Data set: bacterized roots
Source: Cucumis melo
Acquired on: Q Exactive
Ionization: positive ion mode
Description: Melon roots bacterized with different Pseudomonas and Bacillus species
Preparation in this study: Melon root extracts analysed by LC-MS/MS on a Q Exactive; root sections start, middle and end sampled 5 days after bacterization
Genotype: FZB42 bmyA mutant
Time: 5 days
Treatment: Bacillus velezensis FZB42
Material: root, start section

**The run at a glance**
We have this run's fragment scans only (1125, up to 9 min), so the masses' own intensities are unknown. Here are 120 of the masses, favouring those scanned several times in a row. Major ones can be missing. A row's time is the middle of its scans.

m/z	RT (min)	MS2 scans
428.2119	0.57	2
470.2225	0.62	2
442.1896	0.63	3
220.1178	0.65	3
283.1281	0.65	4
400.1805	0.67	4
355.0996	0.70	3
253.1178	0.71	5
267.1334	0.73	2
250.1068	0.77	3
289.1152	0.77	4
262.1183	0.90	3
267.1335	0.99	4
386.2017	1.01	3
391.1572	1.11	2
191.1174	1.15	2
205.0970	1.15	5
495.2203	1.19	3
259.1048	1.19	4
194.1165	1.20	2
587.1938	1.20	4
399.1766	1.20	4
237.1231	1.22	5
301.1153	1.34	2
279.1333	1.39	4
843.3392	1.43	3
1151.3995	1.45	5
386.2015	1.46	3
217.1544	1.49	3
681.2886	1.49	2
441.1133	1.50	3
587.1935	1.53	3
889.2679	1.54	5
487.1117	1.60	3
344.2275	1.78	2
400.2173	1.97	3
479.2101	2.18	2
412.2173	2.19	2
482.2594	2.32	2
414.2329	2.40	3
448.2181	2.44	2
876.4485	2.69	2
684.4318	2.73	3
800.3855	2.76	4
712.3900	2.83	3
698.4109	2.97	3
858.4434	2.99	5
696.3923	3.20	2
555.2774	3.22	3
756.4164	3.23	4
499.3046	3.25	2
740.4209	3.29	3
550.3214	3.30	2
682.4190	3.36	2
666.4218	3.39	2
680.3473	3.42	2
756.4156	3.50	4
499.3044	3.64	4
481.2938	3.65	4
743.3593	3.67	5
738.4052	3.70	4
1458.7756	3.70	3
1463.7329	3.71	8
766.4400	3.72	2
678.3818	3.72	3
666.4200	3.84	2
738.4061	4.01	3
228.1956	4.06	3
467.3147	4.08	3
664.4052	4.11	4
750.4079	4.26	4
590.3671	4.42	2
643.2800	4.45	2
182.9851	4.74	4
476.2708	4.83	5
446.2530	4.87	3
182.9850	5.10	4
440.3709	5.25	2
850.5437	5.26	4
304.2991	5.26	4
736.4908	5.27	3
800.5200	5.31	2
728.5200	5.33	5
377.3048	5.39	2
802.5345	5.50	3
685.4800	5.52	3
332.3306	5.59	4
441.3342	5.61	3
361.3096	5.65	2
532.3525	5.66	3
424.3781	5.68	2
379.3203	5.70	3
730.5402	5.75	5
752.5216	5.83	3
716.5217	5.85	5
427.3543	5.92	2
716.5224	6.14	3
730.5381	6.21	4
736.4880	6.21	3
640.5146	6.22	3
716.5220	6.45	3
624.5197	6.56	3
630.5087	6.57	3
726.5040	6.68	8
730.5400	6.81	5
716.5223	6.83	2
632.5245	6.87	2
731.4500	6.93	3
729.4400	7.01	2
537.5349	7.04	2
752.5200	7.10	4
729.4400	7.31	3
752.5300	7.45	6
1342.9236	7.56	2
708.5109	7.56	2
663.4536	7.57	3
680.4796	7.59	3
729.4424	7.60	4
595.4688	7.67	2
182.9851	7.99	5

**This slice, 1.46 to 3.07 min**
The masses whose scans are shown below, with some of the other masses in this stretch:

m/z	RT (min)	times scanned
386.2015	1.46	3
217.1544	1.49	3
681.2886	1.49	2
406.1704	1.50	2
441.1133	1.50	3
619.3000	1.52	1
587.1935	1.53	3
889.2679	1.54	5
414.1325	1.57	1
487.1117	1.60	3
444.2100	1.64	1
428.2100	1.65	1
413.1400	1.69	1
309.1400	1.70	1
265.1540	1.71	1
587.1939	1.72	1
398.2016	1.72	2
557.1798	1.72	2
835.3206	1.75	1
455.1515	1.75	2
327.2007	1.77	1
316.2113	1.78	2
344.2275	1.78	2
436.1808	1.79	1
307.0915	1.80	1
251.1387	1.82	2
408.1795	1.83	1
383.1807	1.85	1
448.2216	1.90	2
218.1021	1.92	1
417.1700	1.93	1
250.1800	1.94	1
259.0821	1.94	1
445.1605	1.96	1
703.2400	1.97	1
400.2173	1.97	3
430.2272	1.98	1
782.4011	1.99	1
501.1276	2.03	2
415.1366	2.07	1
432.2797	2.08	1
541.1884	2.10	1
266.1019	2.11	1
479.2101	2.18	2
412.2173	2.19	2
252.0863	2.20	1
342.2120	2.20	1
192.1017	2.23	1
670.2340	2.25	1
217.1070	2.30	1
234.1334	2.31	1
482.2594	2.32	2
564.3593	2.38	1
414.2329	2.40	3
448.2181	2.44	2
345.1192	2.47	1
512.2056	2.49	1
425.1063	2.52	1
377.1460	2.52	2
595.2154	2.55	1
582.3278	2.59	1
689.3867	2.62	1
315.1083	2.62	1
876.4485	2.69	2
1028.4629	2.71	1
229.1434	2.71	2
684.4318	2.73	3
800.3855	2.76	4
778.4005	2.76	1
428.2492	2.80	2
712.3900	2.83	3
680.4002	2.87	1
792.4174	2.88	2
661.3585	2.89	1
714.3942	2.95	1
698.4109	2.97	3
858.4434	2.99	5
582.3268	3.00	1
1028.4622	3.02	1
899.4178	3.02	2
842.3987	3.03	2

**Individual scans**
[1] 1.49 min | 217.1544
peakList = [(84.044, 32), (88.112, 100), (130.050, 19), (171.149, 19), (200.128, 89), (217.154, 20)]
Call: Composition C10H21N2O3+; not identified further. Class: Carboxylic acids and derivatives.
Fragment ions:
  217.154 = C10H21N2O3+ (precursor)
  200.128 = C10H18NO3+
  171.149 = C9H19N2O+
  130.050 = C5H8NO3+
  88.112 = C5H14N+
  84.044 = C4H6NO+

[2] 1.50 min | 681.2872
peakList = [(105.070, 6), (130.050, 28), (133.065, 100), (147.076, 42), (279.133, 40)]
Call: Fragments with one fitting formula: 147.076 C5H11N2O3+, 130.050 C5H8NO3+, 105.070 C8H9+. Tentative formulas, best first: C32H45N2O14+, score 0.18. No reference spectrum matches.

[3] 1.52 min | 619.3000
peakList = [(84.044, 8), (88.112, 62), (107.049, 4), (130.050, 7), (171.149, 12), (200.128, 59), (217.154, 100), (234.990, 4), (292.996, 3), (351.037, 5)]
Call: Fragments with one fitting formula: 171.149 C9H19N2O+, 130.050 C5H8NO3+, 88.112 C5H14N+, 84.044 C4H6NO+. No confident formula. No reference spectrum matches.

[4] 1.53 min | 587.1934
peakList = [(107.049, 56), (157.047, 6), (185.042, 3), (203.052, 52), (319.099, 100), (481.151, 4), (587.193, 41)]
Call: C24H36NaO15+; most likely C24H36O15 as [M+Na]+. No structure assigned. Class: Fatty Acyls.
Fragment ions:
  587.193 = C24H36NaO15+ (precursor)
  319.099 = C11H20NaO9+
  203.052 = C6H12NaO6+
  157.047 = C5H10NaO4+
  107.049 = C7H7O+
Chance of each structure for C24H36O15 [M+Na]+:
  CC(C)(OC1OC(CO)C(O)C(O)C1O)C(O)C(=O)OCc1ccc(OC2OC(CO)C(O)C(O)C2O)cc1, p=45%
  CC(C)(O)C(OC1OC(CO)C(O)C(O)C1O)C(=O)OCc1ccc(OC2OC(CO)C(O)C(O)C2O)cc1 (in silico), p=3%
  something else, p=52%

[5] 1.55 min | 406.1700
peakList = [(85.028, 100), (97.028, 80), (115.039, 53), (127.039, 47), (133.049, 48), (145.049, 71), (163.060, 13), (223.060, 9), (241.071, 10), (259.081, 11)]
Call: C17H28NO10+; most likely C17H24O10 as [M+NH4]+. No structure assigned.
Fragment ions:
  259.081 = C11H15O7+
  241.071 = C11H13O6+
  223.060 = C11H11O5+
  163.060 = C6H11O5+
  145.049 = C6H9O4+
  133.049 = C5H9O4+
  127.039 = C6H7O3+
  115.039 = C5H7O3+
  97.028 = C5H5O2+
  85.028 = C4H5O2+
Chance of each structure for C17H24O10 [M+NH4]+:
  OC1COC(OCC2OC(Oc3ccccc3)C(O)C(O)C2O)C(O)C1O, p=43%
  OCC1OC(OCC2OC(Oc3ccccc3)C(O)C(O)C2O)C(O)C1O, p=22%
  OCC1(O)COC(OCC2OC(Oc3ccccc3)C(O)C(O)C2O)C1O, p=4%
  something else, p=31%

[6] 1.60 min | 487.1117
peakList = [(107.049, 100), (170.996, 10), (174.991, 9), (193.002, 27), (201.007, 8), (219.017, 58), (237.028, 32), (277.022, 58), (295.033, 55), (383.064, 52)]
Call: Fragments with one fitting formula: 107.049 C7H7O+. Tentative formulas, best first: C18H23N4O10S+, score 0.23. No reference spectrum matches.

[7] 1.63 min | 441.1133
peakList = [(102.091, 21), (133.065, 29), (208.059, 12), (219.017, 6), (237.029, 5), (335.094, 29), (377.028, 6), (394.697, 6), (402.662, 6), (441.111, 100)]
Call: Fragments with one fitting formula: 102.091 C5H12NO+. Tentative formulas, best first: C19H25N2O6S2+, score 0.10. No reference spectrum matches.

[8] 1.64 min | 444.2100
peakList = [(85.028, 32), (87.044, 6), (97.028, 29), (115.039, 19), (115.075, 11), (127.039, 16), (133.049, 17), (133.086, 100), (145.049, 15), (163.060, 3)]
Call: C17H34NO12+; most likely C17H30O12 as [M+NH4]+. No structure assigned. Class: Fatty Acyls.
Fragment ions:
  145.049 = C6H9O4+
  133.086 = C6H13O3+
  133.049 = C5H9O4+
  127.039 = C6H7O3+
  115.075 = C6H11O2+
  115.039 = C5H7O3+
  97.028 = C5H5O2+
  87.044 = C4H7O2+
  85.028 = C4H5O2+

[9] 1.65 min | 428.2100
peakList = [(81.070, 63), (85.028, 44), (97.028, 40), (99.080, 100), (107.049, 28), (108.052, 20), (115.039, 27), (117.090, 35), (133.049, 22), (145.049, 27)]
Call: Ion formula probably C17H34NO11+. This spectrum alone may not be enough to confirm it.
Fragment ions:
  145.049 = C6H9O4+
  133.049 = C5H9O4+
  117.090 = C6H13O2+
  115.039 = C5H7O3+
  107.049 = C7H7O+
  99.080 = C6H11O+
  97.028 = C5H5O2+
  85.028 = C4H5O2+
  81.070 = C6H9+

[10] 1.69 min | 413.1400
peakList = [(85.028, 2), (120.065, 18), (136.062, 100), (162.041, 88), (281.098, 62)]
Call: Putatively N6-Threonylcarbamoyladenosine (C15H20N6O8, [M+H]+): CC(O)C(NC(=O)Nc1ncnc2c1ncn2C1OC(CO)C(O)C1O)C(=O)O. Class: Nucleosides, nucleotides, and analogues > Purine nucleosides.
Fragment ions:
  281.098 = C10H13N6O4+ from *n1cnc2c(NC(=O)NC(C(=O)O)C(C)O)ncnc21
  162.041 = C6H4N5O+
  136.062 = C5H6N5+ protonated adenine
  120.065 = C4H10NO3+ from *NC(C(=O)O)C(C)O
  85.028 = C4H5O2+

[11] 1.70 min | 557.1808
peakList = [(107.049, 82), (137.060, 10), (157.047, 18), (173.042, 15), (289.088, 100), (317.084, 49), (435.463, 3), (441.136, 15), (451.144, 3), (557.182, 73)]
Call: Fragments with one fitting formula: 107.049 C7H7O+. Tentative formulas, best first: C27H34NaO9S+, score 0.14. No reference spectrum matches.

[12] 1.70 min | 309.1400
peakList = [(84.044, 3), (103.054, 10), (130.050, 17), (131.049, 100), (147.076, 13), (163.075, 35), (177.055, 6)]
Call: Fragments with one fitting formula: 147.076 C5H11N2O3+, 130.050 C5H8NO3+, 103.054 C8H7+. No confident formula. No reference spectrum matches.

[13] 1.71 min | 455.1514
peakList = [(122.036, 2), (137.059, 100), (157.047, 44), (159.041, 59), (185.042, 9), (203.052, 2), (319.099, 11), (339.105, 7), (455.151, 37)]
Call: C19H28NaO11+; most likely C19H28O11 as [M+Na]+. No structure assigned.
Fragment ions:
  455.151 = C19H28NaO11+ (precursor)
  339.105 = C14H20NaO8+
  319.099 = C11H20NaO9+
  185.042 = C6H10NaO5+
  159.041 = C8H8NaO2+
  157.047 = C5H10NaO4+
  137.059 = C8H9O2+

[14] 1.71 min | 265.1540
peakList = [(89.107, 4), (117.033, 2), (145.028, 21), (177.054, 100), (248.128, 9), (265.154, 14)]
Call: C14H20N2O3, seen as [M+H]+; assigned to Feruloylputrescine, COc1cc(C=CC(=O)NCCCCN)ccc1O. Class: Cinnamic acids and derivatives.
Fragment ions:
  265.154 = C14H21N2O3+ (precursor)
  248.128 = C14H18NO3+
  177.054 = C10H9O3+ feruloyl acylium
  145.028 = C9H5O2+
  89.107 = C4H13N2+ from *NCCCCN
Chance of each structure for C14H20N2O3 [M+H]+:
  Feruloylputrescine, COc1cc(C=CC(=O)NCCCCN)ccc1O, p=99%
  something else, p=1%

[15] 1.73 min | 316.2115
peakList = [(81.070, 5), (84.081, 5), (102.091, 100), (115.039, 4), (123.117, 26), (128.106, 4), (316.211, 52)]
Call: C16H30NO5+; most likely C16H29NO5 as [M+H]+. No structure assigned. Class: Fatty Acyls.
Fragment ions:
  316.211 = C16H30NO5+ (precursor)
  128.106 = C7H14NO+
  123.117 = C9H15+
  115.039 = C5H7O3+
  102.091 = C5H12NO+
  84.081 = C5H10N+
  81.070 = C6H9+
Chance of each structure for C16H29NO5 [M+H]+:
  COC(=O)CCC(=O)OCCN1C(C)(C)CC(O)CC1(C)C, p=11%
  CC1(C)CC(OC(=O)CCCC(=O)O)CC(C)(C)N1CCO (in silico), p=3%
  COC(=O)CCC(=O)OC1CC(C)(C)N(CCO)C(C)(C)C1 (in silico), p=3%
  something else, p=83%

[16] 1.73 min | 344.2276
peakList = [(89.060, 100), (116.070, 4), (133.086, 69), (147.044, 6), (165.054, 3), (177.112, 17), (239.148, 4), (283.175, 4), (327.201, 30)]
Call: C14H30O8, seen as [M+NH4]+; assigned to heptaethylene glycol, OCCOCCOCCOCCOCCOCCOCCO. Class: Organooxygen compounds.
Fragment ions:
  327.201 = C14H31O8+
  239.148 = C10H23O6+ from *OCCOCCOCCOCCOCCO
  177.112 = C8H17O4+ from *CCOCCOCCOCCO
  147.044 = C9H7O2+
  133.086 = C6H13O3+ from *CCOCCOCCO
  89.060 = C4H9O2+ from *CCOCCO
Chance of each structure for C14H30O8 [M+NH4]+:
  heptaethylene glycol, OCCOCCOCCOCCOCCOCCOCCO, p=96%
  something else, p=4%

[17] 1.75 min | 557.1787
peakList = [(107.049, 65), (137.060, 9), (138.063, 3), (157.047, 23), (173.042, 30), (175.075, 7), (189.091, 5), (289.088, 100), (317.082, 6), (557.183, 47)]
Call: Fragments with one fitting formula: 137.060 C8H9O2+, 107.049 C7H7O+. No confident formula. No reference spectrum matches.

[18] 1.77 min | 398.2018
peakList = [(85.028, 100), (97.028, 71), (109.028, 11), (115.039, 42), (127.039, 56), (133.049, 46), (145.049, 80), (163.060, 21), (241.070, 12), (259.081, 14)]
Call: Tentatively C=C(C)CCOC1OC(COC2OCC(O)C(O)C2O)C(O)C(O)C1O or a related isomer (C16H28O10, [M+NH4]+). Class: Fatty Acyls.
Fragment ions:
  163.060 = C6H11O5+
  145.049 = C6H9O4+
  133.049 = C5H9O4+
  127.039 = C6H7O3+
  115.039 = C5H7O3+
  109.028 = C6H5O2+
  97.028 = C5H5O2+
  85.028 = C4H5O2+
Chance of each structure for C16H28O10 [M+NH4]+:
  C=C(C)CCOC1OC(COC2OCC(O)C(O)C2O)C(O)C(O)C1O, p=8%
  C=C(C)CCOC1OC(COC2OC(CO)C(O)C2O)C(O)C(O)C1O, p=5%
  CCC=CCOC1OC(COC2OCC(O)C(O)C2O)C(O)C(O)C1O, p=5%
  something else, p=82%

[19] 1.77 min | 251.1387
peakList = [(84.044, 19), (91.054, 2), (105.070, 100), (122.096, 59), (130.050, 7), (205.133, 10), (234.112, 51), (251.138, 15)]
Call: C13H19N2O3+; most likely C13H18N2O3 as [M+H]+. No structure assigned. Class: Carboxylic acids and derivatives.
Fragment ions:
  251.138 = C13H19N2O3+ (precursor)
  234.112 = C13H16NO3+
  205.133 = C12H17N2O+
  130.050 = C5H8NO3+
  122.096 = C8H12N+
  105.070 = C8H9+
  84.044 = C4H6NO+
Chance of each structure for C13H18N2O3 [M+H]+:
  2-amino-5-oxo-5-(2-phenylethylamino)pentanoic acid, NC(CCC(=O)NCCc1ccccc1)C(=O)O (in silico), p=23%
  something else, p=77%

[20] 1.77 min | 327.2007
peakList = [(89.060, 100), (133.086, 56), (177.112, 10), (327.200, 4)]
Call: Elutes with scan 16, and the two masses fit one molecule, C14H30O8, as [M+NH4]+ there and [M+H]+ here. That would make the ion C14H31O8+.
Fragment ions:
  327.200 = C14H31O8+ (precursor)
  177.112 = C8H17O4+
  133.086 = C6H13O3+
  89.060 = C4H9O2+

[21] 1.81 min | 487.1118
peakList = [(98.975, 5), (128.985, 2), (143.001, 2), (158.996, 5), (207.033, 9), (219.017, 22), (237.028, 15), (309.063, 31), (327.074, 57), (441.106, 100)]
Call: Likely metal adduct ion.

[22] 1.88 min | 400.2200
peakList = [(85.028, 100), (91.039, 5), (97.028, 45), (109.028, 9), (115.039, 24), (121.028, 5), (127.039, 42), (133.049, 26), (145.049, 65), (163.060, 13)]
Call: Fragments with one fitting formula: 127.039 C6H7O3+, 115.039 C5H7O3+, 109.028 C6H5O2+, 97.028 C5H5O2+, 85.028 C4H5O2+. Tentative formulas, best first: C20H31N3NaO4+, score 0.14. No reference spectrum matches.

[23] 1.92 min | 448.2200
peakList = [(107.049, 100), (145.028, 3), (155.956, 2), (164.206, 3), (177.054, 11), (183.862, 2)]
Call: Fragments with one fitting formula: 107.049 C7H7O+. Tentative formulas, best first: C24H31N3NaO4+, score 0.12. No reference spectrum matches.

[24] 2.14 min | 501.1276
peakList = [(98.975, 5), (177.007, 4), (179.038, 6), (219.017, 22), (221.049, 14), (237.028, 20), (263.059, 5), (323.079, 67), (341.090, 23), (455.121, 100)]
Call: Losses from the precursor: CH2O2 to 455.121. Tentative formulas, best first: C19H25N4O10S+, score 0.42. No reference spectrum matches.

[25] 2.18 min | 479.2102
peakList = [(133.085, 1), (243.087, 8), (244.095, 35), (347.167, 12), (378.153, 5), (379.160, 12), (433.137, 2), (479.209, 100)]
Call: C19H36NaO12+; most likely C19H36O12 as [M+Na]+. No structure assigned. Another ion of the same compound would help confirm this.
Fragment ions:
  479.209 = C19H36NaO12+ (precursor)
  379.160 = C16H27O10+
  378.153 = C16H26O10+•
  347.167 = C14H28NaO8+
  244.095 = C11H16O6+•
  243.087 = C11H15O6+

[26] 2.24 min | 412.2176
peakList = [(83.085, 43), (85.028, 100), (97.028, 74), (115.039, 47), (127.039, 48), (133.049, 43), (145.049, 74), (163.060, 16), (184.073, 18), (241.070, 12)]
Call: [M+NH4]+ of C17H30O10; probably 3-Hexenylvicianoside, CCC=CCCOC1OC(COC2OCC(O)C(O)C2O)C(O)C(O)C1O or a near isomer. Class: Fatty Acyls.
Fragment ions:
  163.060 = C6H11O5+
  145.049 = C6H9O4+
  133.049 = C5H9O4+
  127.039 = C6H7O3+
  115.039 = C5H7O3+
  97.028 = C5H5O2+
  85.028 = C4H5O2+
  83.085 = C6H11+
Chance of each structure for C17H30O10 [M+NH4]+:
  3-Hexenylvicianoside, CCC=CCCOC1OC(COC2OCC(O)C(O)C2O)C(O)C(O)C1O, p=40%
  CCC=CCCOC1OC(COC2OC(CO)C(O)C2O)C(O)C(O)C1O, p=9%
  CCC=CCCOC1OC(COC2OCC(O)(CO)C2O)C(O)C(O)C1O, p=4%
  something else, p=47%

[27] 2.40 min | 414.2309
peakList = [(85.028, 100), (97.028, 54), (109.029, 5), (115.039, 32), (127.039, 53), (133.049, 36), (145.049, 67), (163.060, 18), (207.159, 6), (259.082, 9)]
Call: Tentatively hexyl 6-O-pentopyranosylhexopyranoside, CCCCCCOC1OC(COC2OCC(O)C(O)C2O)C(O)C(O)C1O or a related isomer (C17H32O10, [M+NH4]+). Class: Fatty Acyls. This scan alone may not settle the call.
Fragment ions:
  207.159 = C10H23O4+
  163.060 = C6H11O5+
  145.049 = C6H9O4+
  133.049 = C5H9O4+
  127.039 = C6H7O3+
  115.039 = C5H7O3+
  109.029 = C6H5O2+
  97.028 = C5H5O2+
  85.028 = C4H5O2+
Chance of each structure for C17H32O10 [M+NH4]+:
  hexyl 6-O-pentopyranosylhexopyranoside, CCCCCCOC1OC(COC2OCC(O)C(O)C2O)C(O)C(O)C1O, p=34%
  1-Hexanol arabinosylglucoside, CCCCCCOC1OC(COC2OC(CO)C(O)C2O)C(O)C(O)C1O, p=7%
  something else, p=59%

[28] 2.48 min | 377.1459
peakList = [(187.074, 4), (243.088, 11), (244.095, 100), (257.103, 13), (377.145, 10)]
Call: [M+H]+ of C17H20N4O6, probably Riboflavin, Cc1cc2nc3c(=O)[nH]c(=O)nc-3n(CC(O)C(O)C(O)CO)c2cc1C. Class: Pteridines and derivatives. This scan alone may not settle the call.
Fragment ions:
  377.145 = C17H21N4O6+ (precursor)
  257.103 = C13H13N4O2+ from *Cn1c2nc(=O)[nH]c(=O)c-2nc2cc(C)c(C)cc21
  244.095 = C12H12N4O2+•
  243.088 = C12H11N4O2+ from *n1c2nc(=O)[nH]c(=O)c-2nc2cc(C)c(C)cc21
Chance of each structure for C17H20N4O6 [M+H]+:
  Riboflavin, Cc1cc2nc3c(=O)[nH]c(=O)nc-3n(CC(O)C(O)C(O)CO)c2cc1C, p=73%
  something else, p=27%

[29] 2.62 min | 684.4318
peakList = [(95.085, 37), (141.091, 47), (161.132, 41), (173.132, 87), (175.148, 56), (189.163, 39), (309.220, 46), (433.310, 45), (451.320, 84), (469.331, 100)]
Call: C36H62NO11+; most likely C36H58O11 as [M+NH4]+. No structure assigned.
Fragment ions:
  309.220 = C22H29O+
  189.163 = C14H21+
  175.148 = C13H19+
  173.132 = C13H17+
  161.132 = C12H17+
  141.091 = C8H13O2+
  95.085 = C7H11+

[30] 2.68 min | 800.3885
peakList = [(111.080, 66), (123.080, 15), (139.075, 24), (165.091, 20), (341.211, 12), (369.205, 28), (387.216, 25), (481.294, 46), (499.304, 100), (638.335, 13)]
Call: C39H62NO14S+; most likely C39H61NO14S as [M+H]+. No structure assigned. Class: Steroids and steroid derivatives.
Fragment ions:
  638.335 = C33H52NO9S+
  499.304 = C30H43O6+
  481.294 = C30H41O5+
  387.216 = C23H31O5+
  369.205 = C23H29O4+
  341.211 = C22H29O3+
  165.091 = C10H13O2+
  139.075 = C8H11O2+
  123.080 = C8H11O+
  111.080 = C7H11O+
Chance of each structure for C39H61NO14S [M+H]+:
  CC1(C)C(=O)C(OC2OC(CO)C(O)C(O)C2O)CC2C1=CCC1C2(C)C(=O)CC2(C)C(C(C)(O)C(=O)CC(SCC(N)C(=O)O)C(C)(C)O)C(O)CC12C (in silico), p=14%
  something else, p=86%

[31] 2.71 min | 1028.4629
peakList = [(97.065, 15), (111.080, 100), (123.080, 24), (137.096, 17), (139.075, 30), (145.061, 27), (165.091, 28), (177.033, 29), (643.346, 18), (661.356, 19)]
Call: Ion formula probably C48H74N3O19S+. This scan alone may not settle the call.
Fragment ions:
  165.091 = C10H13O2+
  145.061 = C5H9N2O3+
  139.075 = C8H11O2+
  137.096 = C9H13O+
  123.080 = C8H11O+
  111.080 = C7H11O+
  97.065 = C6H9O+

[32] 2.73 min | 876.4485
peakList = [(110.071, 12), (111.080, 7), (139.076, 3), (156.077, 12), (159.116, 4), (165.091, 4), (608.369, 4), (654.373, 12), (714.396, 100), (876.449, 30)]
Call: Losses from the precursor: C6H10O5 to 714.396. Fragments with one fitting formula: 156.077 C6H10N3O2+, 111.080 C7H11O+, 110.071 C5H8N3+. No confident formula. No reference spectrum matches.

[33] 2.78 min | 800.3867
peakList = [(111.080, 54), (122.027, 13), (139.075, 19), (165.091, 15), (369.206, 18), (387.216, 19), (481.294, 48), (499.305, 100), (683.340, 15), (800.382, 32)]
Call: C39H62NO14S+; most likely C39H61NO14S as [M+H]+. No structure assigned. Class: Steroids and steroid derivatives.
Fragment ions:
  800.382 = C39H62NO14S+ (precursor)
  683.340 = C38H51O11+
  499.305 = C30H43O6+
  481.294 = C30H41O5+
  387.216 = C23H31O5+
  369.206 = C23H29O4+
  165.091 = C10H13O2+
  139.075 = C8H11O2+
  122.027 = C3H8NO2S+
  111.080 = C7H11O+
Chance of each structure for C39H61NO14S [M+H]+:
  CC1(C)C(=O)C(OC2OC(CO)C(O)C(O)C2O)CC2C1=CCC1C2(C)C(=O)CC2(C)C(C(C)(O)C(=O)CC(SCC(N)C(=O)O)C(C)(C)O)C(O)CC12C (in silico), p=14%
  something else, p=86%

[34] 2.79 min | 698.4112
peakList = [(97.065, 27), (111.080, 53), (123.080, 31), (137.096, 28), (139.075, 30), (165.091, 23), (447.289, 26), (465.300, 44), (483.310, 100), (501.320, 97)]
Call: Composition C36H60NO12+; not identified further. Class: Steroids and steroid derivatives.
Fragment ions:
  501.320 = C30H45O6+
  165.091 = C10H13O2+
  139.075 = C8H11O2+
  137.096 = C9H13O+
  123.080 = C8H11O+
  111.080 = C7H11O+
  97.065 = C6H9O+

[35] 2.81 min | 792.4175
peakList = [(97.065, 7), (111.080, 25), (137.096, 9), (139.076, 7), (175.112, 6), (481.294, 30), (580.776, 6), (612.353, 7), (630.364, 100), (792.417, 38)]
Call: Losses from the precursor: C6H10O5 to 630.364. Fragments with one fitting formula: 139.076 C8H11O2+, 137.096 C9H13O+, 111.080 C7H11O+, 97.065 C6H9O+. No confident formula. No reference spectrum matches.

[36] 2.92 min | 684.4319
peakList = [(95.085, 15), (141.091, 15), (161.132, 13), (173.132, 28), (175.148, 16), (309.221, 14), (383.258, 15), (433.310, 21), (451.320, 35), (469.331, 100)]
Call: C36H62NO11+; most likely C36H58O11 as [M+NH4]+. No structure assigned.
Fragment ions:
  309.221 = C22H29O+
  175.148 = C13H19+
  173.132 = C13H17+
  161.132 = C12H17+
  141.091 = C8H13O2+
  95.085 = C7H11+

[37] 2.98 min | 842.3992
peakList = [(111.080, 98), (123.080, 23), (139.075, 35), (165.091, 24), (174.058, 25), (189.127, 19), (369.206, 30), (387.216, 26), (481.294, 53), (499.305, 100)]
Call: Ion formula probably C41H64NO15S+.
Fragment ions:
  499.305 = C30H43O6+
  481.294 = C30H41O5+
  387.216 = C23H31O5+
  369.206 = C23H29O4+
  189.127 = C13H17O+
  174.058 = C7H12NO2S+
  165.091 = C10H13O2+
  139.075 = C8H11O2+
  123.080 = C8H11O+
  111.080 = C7H11O+

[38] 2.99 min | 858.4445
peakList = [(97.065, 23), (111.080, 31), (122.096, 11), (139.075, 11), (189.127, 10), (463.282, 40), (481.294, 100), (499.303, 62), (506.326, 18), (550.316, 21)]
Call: Ion formula probably C42H68NO17+. This scan alone may not settle the call.
Fragment ions:
  499.303 = C30H43O6+
  481.294 = C30H41O5+
  463.282 = C30H39O4+
  189.127 = C13H17O+
  139.075 = C8H11O2+
  122.096 = C8H12N+
  111.080 = C7H11O+
  97.065 = C6H9O+

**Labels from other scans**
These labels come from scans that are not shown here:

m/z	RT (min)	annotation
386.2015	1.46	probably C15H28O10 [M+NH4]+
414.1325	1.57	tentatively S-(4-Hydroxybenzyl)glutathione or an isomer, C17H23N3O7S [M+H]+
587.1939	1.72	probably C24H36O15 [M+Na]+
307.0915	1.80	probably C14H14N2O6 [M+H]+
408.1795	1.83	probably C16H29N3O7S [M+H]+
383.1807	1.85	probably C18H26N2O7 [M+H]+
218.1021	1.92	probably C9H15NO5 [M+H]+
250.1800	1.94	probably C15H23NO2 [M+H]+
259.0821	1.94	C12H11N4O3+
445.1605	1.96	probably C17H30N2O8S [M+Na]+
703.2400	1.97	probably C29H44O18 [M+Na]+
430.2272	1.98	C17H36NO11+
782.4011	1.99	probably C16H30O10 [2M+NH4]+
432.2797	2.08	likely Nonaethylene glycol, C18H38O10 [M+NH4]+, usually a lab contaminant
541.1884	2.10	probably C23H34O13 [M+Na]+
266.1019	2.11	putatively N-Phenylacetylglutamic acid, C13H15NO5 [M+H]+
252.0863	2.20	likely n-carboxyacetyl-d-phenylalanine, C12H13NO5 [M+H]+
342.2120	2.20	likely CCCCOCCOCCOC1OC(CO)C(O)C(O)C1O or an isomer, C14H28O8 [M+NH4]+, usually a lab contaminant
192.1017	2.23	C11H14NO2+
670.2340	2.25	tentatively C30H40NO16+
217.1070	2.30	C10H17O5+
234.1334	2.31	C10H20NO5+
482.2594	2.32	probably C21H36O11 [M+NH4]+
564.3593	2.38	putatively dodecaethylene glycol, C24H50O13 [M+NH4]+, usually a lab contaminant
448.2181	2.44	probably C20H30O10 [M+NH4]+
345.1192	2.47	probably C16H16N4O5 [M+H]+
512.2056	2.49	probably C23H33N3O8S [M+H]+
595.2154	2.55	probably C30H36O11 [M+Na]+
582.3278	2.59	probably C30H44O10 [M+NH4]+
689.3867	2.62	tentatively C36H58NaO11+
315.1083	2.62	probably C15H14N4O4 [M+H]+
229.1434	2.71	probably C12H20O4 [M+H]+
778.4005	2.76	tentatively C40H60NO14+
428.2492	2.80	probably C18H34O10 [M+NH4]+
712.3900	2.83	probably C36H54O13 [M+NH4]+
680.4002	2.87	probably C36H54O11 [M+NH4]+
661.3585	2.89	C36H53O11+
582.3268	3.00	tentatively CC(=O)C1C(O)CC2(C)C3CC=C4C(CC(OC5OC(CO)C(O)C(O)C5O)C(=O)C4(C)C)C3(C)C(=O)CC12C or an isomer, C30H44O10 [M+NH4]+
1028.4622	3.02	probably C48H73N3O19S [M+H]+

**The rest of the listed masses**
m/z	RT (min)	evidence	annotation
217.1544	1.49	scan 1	C10H21N2O3+
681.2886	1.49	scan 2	no label
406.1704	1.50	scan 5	probably C17H24O10 [M+NH4]+
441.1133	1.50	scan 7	no label
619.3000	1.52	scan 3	no label
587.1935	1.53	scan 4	probably C24H36O15 [M+Na]+
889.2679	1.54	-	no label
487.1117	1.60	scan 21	probably a metal adduct ion
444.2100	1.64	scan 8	probably C17H30O12 [M+NH4]+
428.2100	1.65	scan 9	tentatively C17H34NO11+
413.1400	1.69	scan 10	putatively N6-Threonylcarbamoyladenosine, C15H20N6O8 [M+H]+
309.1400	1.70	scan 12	no label
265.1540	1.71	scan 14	Feruloylputrescine, C14H20N2O3 [M+H]+
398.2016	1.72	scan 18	tentatively C=C(C)CCOC1OC(COC2OCC(O)C(O)C2O)C(O)C(O)C1O or an isomer, C16H28O10 [M+NH4]+
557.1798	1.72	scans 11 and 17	no label
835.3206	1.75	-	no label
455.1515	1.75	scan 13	probably C19H28O11 [M+Na]+
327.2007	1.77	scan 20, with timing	probably [M+H]+ of the molecule that gives 344.2275 (heptaethylene glycol), usually a lab contaminant
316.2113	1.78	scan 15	probably C16H29NO5 [M+H]+
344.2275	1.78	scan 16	heptaethylene glycol, C14H30O8 [M+NH4]+, usually a lab contaminant
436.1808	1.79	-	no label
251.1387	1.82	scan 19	probably C13H18N2O3 [M+H]+
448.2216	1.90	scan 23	no label
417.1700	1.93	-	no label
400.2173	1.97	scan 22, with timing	probably [M+NH4]+ of the molecule that gives 782.4011 (C16H30O10)
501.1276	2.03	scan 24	no label
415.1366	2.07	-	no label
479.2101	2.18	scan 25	probably C19H36O12 [M+Na]+
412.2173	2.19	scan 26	likely 3-Hexenylvicianoside or an isomer, C17H30O10 [M+NH4]+
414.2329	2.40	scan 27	tentatively hexyl 6-O-pentopyranosylhexopyranoside or an isomer, C17H32O10 [M+NH4]+
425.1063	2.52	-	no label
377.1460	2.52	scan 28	likely Riboflavin, C17H20N4O6 [M+H]+
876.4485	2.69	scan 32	no label
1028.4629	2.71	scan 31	tentatively C48H74N3O19S+
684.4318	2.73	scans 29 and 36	probably C36H58O11 [M+NH4]+
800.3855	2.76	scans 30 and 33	probably C39H61NO14S [M+H]+
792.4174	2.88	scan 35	no label
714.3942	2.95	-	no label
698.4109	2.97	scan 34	C36H60NO12+
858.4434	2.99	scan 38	tentatively C42H68NO17+
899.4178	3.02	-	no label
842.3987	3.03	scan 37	tentatively C41H64NO15S+

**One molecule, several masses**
- At 1.78 min, 2 masses probably come from one molecule, heptaethylene glycol (C14H30O8), usually a lab contaminant: 344.2275 [M+NH4]+ and 327.2007 [M+H]+.
- At 1.99 min, 2 masses probably come from one molecule, C16H30O10: 782.4011 [2M+NH4]+ and 400.2173 [M+NH4]+.